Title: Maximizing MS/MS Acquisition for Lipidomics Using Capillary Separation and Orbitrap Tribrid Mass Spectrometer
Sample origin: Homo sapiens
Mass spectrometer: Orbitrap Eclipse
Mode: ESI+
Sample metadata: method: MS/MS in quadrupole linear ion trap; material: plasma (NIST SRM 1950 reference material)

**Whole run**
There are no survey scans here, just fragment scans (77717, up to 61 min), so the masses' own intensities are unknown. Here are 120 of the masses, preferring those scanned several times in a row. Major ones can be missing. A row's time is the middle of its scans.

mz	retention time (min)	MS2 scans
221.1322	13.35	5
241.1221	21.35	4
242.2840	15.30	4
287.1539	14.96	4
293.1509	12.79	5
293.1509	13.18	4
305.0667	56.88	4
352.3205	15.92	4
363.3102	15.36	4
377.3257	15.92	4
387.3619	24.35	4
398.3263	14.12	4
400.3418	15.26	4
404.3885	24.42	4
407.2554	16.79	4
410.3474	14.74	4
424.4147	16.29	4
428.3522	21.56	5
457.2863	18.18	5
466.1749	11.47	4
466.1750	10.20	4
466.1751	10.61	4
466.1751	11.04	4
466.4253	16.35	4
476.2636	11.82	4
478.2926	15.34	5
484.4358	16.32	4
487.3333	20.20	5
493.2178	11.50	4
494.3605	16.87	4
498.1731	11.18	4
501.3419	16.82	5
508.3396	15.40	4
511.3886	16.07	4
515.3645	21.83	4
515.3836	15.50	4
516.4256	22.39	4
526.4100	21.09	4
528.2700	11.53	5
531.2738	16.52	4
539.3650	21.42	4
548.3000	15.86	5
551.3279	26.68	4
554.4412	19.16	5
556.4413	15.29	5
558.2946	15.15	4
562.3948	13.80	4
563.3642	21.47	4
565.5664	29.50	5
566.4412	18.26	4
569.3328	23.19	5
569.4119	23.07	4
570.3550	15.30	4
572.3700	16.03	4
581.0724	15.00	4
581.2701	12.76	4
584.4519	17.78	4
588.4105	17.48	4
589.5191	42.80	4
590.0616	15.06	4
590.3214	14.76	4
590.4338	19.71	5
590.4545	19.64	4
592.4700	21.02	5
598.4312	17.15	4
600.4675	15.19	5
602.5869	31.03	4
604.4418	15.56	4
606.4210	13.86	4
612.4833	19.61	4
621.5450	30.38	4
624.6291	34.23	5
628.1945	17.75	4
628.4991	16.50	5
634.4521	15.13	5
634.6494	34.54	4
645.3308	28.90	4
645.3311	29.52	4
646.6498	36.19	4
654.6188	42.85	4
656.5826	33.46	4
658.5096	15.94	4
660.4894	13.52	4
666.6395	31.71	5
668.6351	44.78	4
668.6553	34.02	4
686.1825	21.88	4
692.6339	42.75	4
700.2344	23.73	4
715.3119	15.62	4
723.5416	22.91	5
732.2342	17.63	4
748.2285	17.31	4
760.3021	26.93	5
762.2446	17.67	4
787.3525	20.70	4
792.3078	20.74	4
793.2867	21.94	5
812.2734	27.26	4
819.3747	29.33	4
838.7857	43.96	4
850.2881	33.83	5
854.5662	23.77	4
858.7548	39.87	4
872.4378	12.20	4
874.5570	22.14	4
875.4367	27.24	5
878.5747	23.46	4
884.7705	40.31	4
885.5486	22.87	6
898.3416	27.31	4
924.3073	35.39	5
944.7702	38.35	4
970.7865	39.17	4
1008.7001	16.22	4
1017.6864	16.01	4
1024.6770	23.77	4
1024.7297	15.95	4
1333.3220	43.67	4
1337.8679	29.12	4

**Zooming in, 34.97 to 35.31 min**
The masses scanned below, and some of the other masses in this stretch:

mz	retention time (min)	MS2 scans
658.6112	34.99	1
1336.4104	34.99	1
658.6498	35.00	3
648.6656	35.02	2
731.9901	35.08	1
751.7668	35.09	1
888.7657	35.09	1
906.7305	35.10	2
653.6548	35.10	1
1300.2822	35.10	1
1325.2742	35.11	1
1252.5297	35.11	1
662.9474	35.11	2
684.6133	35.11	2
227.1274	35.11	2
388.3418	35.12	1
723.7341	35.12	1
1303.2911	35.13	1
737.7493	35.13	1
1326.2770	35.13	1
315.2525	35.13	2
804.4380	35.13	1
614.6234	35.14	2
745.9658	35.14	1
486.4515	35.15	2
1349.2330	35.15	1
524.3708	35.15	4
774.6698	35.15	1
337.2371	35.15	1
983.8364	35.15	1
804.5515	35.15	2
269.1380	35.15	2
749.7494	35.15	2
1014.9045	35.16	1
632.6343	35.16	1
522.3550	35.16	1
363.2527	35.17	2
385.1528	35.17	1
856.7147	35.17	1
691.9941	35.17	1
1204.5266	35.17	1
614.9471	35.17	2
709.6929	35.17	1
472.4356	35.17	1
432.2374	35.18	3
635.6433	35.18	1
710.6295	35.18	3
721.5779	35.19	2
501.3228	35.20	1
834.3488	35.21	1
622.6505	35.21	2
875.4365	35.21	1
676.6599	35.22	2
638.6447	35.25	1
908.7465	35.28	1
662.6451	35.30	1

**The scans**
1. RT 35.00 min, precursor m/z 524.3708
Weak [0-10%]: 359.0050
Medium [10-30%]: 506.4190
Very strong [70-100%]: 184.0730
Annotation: Ion formula C26H55NO7P+; adduct and structure open. (p = 0.99).
Peak assignments: 184.0730: C5H15NO4P+

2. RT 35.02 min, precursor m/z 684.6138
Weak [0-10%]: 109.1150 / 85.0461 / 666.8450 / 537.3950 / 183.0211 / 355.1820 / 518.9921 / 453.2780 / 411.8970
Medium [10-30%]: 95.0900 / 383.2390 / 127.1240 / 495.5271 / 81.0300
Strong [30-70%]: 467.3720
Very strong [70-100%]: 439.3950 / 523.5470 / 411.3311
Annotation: Ion formula probably C41H82NO6+.

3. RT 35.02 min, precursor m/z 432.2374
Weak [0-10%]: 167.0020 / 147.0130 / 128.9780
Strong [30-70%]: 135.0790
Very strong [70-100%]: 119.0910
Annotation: Ion formula probably C24H34NO6+. A better scan would help confirm this.

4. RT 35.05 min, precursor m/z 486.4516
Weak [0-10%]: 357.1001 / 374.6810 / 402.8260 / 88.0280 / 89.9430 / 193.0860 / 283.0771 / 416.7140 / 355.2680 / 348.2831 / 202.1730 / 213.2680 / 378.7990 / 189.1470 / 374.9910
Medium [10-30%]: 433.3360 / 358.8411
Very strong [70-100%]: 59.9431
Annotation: Ion formula probably C29H60NO4+. Much of the strong signal is not assigned to this ion.

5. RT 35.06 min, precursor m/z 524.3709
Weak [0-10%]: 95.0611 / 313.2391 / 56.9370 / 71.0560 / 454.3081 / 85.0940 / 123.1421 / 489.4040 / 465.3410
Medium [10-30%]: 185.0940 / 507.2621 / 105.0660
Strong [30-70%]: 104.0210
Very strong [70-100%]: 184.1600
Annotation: Ion formula probably C26H55NO7P+. A better scan would help confirm this. Much of the strong signal is not assigned to this ion.

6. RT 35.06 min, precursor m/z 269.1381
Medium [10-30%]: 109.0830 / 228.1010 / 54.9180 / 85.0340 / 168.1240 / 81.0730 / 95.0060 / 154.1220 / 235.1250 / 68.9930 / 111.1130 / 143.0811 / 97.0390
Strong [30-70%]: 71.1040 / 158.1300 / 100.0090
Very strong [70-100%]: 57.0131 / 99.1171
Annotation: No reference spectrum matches. Formula: undetermined.

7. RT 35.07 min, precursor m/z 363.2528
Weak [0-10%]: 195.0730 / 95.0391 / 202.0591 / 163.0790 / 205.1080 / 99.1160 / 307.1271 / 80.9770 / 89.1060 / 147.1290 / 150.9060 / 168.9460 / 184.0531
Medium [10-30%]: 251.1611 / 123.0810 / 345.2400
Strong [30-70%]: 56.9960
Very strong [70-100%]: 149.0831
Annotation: Ion formula probably C22H35O4+.

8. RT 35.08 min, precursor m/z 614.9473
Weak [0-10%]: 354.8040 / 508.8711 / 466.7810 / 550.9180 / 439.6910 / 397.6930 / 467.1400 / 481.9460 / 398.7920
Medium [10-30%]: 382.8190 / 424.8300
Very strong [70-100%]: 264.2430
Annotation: Likely inorganic or metal-containing ion. (p = 0.65)

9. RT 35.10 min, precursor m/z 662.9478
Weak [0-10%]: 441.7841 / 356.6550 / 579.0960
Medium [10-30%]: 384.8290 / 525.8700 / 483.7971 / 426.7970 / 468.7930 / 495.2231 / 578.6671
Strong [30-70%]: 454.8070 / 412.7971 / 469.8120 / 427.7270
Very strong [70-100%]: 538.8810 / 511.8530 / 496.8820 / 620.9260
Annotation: Likely inorganic or metal-containing ion. (p = 0.65)

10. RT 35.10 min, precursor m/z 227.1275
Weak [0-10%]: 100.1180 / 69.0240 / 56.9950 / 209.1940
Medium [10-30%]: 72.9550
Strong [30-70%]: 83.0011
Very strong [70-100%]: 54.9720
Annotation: Ion formula C12H19O4+; adduct and structure open. A better scan would help confirm this. Much of the strong signal is not assigned to this ion.

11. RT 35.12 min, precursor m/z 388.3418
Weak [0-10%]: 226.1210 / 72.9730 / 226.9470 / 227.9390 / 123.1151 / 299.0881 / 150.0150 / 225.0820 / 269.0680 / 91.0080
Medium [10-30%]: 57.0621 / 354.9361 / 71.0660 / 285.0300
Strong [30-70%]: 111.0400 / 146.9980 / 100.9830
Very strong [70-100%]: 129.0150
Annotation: Ion formula probably C22H46NO4+. Much of the strong signal is not assigned to this ion.

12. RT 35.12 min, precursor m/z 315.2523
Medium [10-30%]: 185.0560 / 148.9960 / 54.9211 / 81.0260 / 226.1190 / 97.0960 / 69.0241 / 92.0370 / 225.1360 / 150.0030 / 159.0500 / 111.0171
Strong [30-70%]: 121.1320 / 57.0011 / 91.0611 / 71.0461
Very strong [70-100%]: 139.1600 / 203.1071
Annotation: Ion formula probably C18H35O4+. A better scan would help confirm this. Much of the strong signal is not assigned to this ion.

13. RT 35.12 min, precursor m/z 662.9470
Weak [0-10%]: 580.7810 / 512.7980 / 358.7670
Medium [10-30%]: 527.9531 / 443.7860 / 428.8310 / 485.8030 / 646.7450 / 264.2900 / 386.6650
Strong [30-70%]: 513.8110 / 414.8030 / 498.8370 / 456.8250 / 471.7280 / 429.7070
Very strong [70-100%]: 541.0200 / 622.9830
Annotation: Likely inorganic or metal-containing ion. (p = 0.65)

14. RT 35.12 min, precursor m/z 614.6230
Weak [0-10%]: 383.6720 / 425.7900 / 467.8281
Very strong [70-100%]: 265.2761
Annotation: Ion formula probably C42H80NO+. (p = 0.55)

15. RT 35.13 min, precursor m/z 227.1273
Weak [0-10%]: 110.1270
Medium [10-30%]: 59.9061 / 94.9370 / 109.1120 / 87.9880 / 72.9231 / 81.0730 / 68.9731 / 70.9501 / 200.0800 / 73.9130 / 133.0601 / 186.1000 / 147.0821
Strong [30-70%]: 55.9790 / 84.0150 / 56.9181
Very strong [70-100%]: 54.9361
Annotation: Ion formula probably C12H19O4+. A better scan would help confirm this. Much of the strong signal is not assigned to this ion.

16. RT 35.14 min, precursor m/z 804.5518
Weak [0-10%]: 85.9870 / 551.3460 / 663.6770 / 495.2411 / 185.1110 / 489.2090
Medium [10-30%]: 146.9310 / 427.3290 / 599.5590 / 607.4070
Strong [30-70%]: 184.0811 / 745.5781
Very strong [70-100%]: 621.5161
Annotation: Ion formula probably C44H80NNaO8P+.

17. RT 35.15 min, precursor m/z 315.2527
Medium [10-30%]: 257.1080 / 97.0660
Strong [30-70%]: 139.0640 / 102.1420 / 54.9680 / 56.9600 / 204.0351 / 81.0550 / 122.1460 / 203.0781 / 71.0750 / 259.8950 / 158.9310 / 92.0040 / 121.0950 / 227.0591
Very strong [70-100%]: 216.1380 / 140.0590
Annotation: Ion formula probably C18H35O4+. A better scan would help confirm this. Much of the strong signal is not assigned to this ion.

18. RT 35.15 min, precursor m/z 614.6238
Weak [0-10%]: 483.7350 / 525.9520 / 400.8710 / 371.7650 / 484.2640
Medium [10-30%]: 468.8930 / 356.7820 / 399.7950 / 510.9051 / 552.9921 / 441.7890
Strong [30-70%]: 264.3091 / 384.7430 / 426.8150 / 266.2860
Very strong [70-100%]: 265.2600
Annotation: Ion formula probably C42H80NO+. Another ion of the same compound would help confirm this. Much of the strong signal is not assigned to this ion.

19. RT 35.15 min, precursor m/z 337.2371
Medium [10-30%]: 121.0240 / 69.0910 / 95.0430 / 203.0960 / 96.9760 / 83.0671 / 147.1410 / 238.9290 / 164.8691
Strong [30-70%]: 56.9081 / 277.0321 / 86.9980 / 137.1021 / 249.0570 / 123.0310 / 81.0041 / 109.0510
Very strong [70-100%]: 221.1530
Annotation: Ion formula probably C20H33O4+. Much of the strong signal is not assigned to this ion.

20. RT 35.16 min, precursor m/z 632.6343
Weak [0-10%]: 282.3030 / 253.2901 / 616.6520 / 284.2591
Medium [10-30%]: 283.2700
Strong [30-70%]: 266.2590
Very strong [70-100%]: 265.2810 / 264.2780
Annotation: Ion formula probably C42H82NO2+. A better scan would help confirm this. Much of the strong signal is not assigned to this ion.

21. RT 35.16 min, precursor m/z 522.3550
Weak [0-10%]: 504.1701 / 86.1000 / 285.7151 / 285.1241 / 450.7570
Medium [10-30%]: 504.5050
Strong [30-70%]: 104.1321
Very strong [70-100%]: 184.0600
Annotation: Ion formula probably C26H53NO7P+. (p = 0.54).
Peak assignments: 285.1241: C14H22O4P+ | 184.0600: C8H10NO4+

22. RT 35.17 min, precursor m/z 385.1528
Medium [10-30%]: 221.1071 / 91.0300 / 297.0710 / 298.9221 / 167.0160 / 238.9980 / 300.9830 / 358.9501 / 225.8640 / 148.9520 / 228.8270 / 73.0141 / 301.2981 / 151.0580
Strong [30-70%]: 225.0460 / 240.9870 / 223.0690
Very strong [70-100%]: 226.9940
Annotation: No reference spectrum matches. Formula: undetermined.

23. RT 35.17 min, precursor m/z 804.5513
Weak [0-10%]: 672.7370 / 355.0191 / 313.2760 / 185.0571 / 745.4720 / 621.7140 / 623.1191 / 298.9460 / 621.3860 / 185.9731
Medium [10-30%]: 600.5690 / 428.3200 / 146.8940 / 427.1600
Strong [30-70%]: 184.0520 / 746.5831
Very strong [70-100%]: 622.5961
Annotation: Ion formula probably C44H80NNaO8P+.

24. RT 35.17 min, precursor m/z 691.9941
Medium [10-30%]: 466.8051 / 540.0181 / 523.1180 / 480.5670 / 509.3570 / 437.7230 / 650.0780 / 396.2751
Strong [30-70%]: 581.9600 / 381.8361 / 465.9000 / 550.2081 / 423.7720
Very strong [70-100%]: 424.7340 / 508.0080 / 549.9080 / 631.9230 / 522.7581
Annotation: Likely inorganic or metal-containing ion. (p = 0.65)

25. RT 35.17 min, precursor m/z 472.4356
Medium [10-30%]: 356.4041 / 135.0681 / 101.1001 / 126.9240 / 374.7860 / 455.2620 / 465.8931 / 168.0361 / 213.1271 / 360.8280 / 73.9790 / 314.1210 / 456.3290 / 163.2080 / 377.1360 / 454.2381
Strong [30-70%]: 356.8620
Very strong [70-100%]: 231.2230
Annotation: Ion formula probably C28H58NO4+. Much of the strong signal is not assigned to this ion.

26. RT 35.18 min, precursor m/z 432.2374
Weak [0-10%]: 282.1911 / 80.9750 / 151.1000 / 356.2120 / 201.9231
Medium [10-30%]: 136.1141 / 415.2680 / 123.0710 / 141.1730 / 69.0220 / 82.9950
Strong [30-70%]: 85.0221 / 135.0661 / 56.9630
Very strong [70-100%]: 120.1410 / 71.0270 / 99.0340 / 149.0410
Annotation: Ion formula probably C24H34NO6+. A better scan would help confirm this. Much of the strong signal is not assigned to this ion.

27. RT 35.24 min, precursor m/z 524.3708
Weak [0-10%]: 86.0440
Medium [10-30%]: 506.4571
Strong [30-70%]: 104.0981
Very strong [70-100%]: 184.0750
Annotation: Ion formula C26H55NO7P+; adduct and structure open. (p = 0.98).
Peak assignments: 184.0750: C12H10NO+

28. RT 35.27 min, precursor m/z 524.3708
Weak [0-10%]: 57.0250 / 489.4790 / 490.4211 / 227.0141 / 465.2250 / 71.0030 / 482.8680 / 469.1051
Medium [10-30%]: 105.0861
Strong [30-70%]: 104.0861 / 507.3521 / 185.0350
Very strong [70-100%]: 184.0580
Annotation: Ion formula C26H55NO7P+; adduct and structure open. A better scan would help confirm this.

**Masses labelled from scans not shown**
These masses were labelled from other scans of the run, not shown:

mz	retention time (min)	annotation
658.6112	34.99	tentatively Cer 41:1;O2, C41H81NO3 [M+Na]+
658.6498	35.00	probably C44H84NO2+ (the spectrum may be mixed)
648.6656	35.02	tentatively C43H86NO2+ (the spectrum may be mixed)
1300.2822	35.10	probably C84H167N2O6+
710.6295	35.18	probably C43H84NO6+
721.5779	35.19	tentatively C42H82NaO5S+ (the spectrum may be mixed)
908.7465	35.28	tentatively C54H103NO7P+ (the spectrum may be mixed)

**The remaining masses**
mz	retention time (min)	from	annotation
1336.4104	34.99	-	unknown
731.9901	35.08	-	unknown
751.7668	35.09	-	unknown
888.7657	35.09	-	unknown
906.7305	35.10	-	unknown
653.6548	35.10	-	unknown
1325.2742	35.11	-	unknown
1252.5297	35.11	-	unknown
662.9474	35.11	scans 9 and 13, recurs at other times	probably an inorganic or metal-containing ion (perhaps background, or a peak's tail)
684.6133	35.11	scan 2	tentatively C41H82NO6+
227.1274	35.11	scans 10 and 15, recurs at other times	probably C12H19O4+ (the spectrum may be mixed) (perhaps background, or a peak's tail)
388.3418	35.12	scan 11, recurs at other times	tentatively C22H46NO4+ (the spectrum may be mixed) (perhaps background, or a peak's tail)
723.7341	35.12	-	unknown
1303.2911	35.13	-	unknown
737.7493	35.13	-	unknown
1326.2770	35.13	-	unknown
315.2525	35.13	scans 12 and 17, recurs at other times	tentatively C18H35O4+ (the spectrum may be mixed) (perhaps background, or a peak's tail)
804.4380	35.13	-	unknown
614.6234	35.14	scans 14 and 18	tentatively C42H80NO+
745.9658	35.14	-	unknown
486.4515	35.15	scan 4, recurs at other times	tentatively C29H60NO4+ (the spectrum may be mixed) (perhaps background, or a peak's tail)
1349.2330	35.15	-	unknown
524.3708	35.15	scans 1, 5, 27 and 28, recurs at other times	C26H55NO7P+ (perhaps background, or a peak's tail)
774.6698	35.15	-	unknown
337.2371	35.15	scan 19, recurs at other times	tentatively C20H33O4+ (the spectrum may be mixed) (perhaps background, or a peak's tail)
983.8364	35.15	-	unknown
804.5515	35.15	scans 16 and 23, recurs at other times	tentatively C44H80NNaO8P+ (perhaps background, or a peak's tail)
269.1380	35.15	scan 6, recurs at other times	unknown (perhaps background, or a peak's tail)
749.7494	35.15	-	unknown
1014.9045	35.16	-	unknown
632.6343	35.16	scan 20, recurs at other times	tentatively C42H82NO2+ (the spectrum may be mixed) (perhaps background, or a peak's tail)
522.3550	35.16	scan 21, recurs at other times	tentatively C26H53NO7P+ (perhaps background, or a peak's tail)
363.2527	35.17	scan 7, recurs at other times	tentatively C22H35O4+ (perhaps background, or a peak's tail)
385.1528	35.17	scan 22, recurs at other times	unknown (perhaps background, or a peak's tail)
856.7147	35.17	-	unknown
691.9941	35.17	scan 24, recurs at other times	probably an inorganic or metal-containing ion (perhaps background, or a peak's tail)
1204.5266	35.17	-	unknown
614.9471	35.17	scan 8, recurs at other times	probably an inorganic or metal-containing ion (perhaps background, or a peak's tail)
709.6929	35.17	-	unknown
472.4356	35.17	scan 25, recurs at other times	tentatively C28H58NO4+ (the spectrum may be mixed) (perhaps background, or a peak's tail)
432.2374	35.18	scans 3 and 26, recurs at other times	tentatively C24H34NO6+ (perhaps background, or a peak's tail)
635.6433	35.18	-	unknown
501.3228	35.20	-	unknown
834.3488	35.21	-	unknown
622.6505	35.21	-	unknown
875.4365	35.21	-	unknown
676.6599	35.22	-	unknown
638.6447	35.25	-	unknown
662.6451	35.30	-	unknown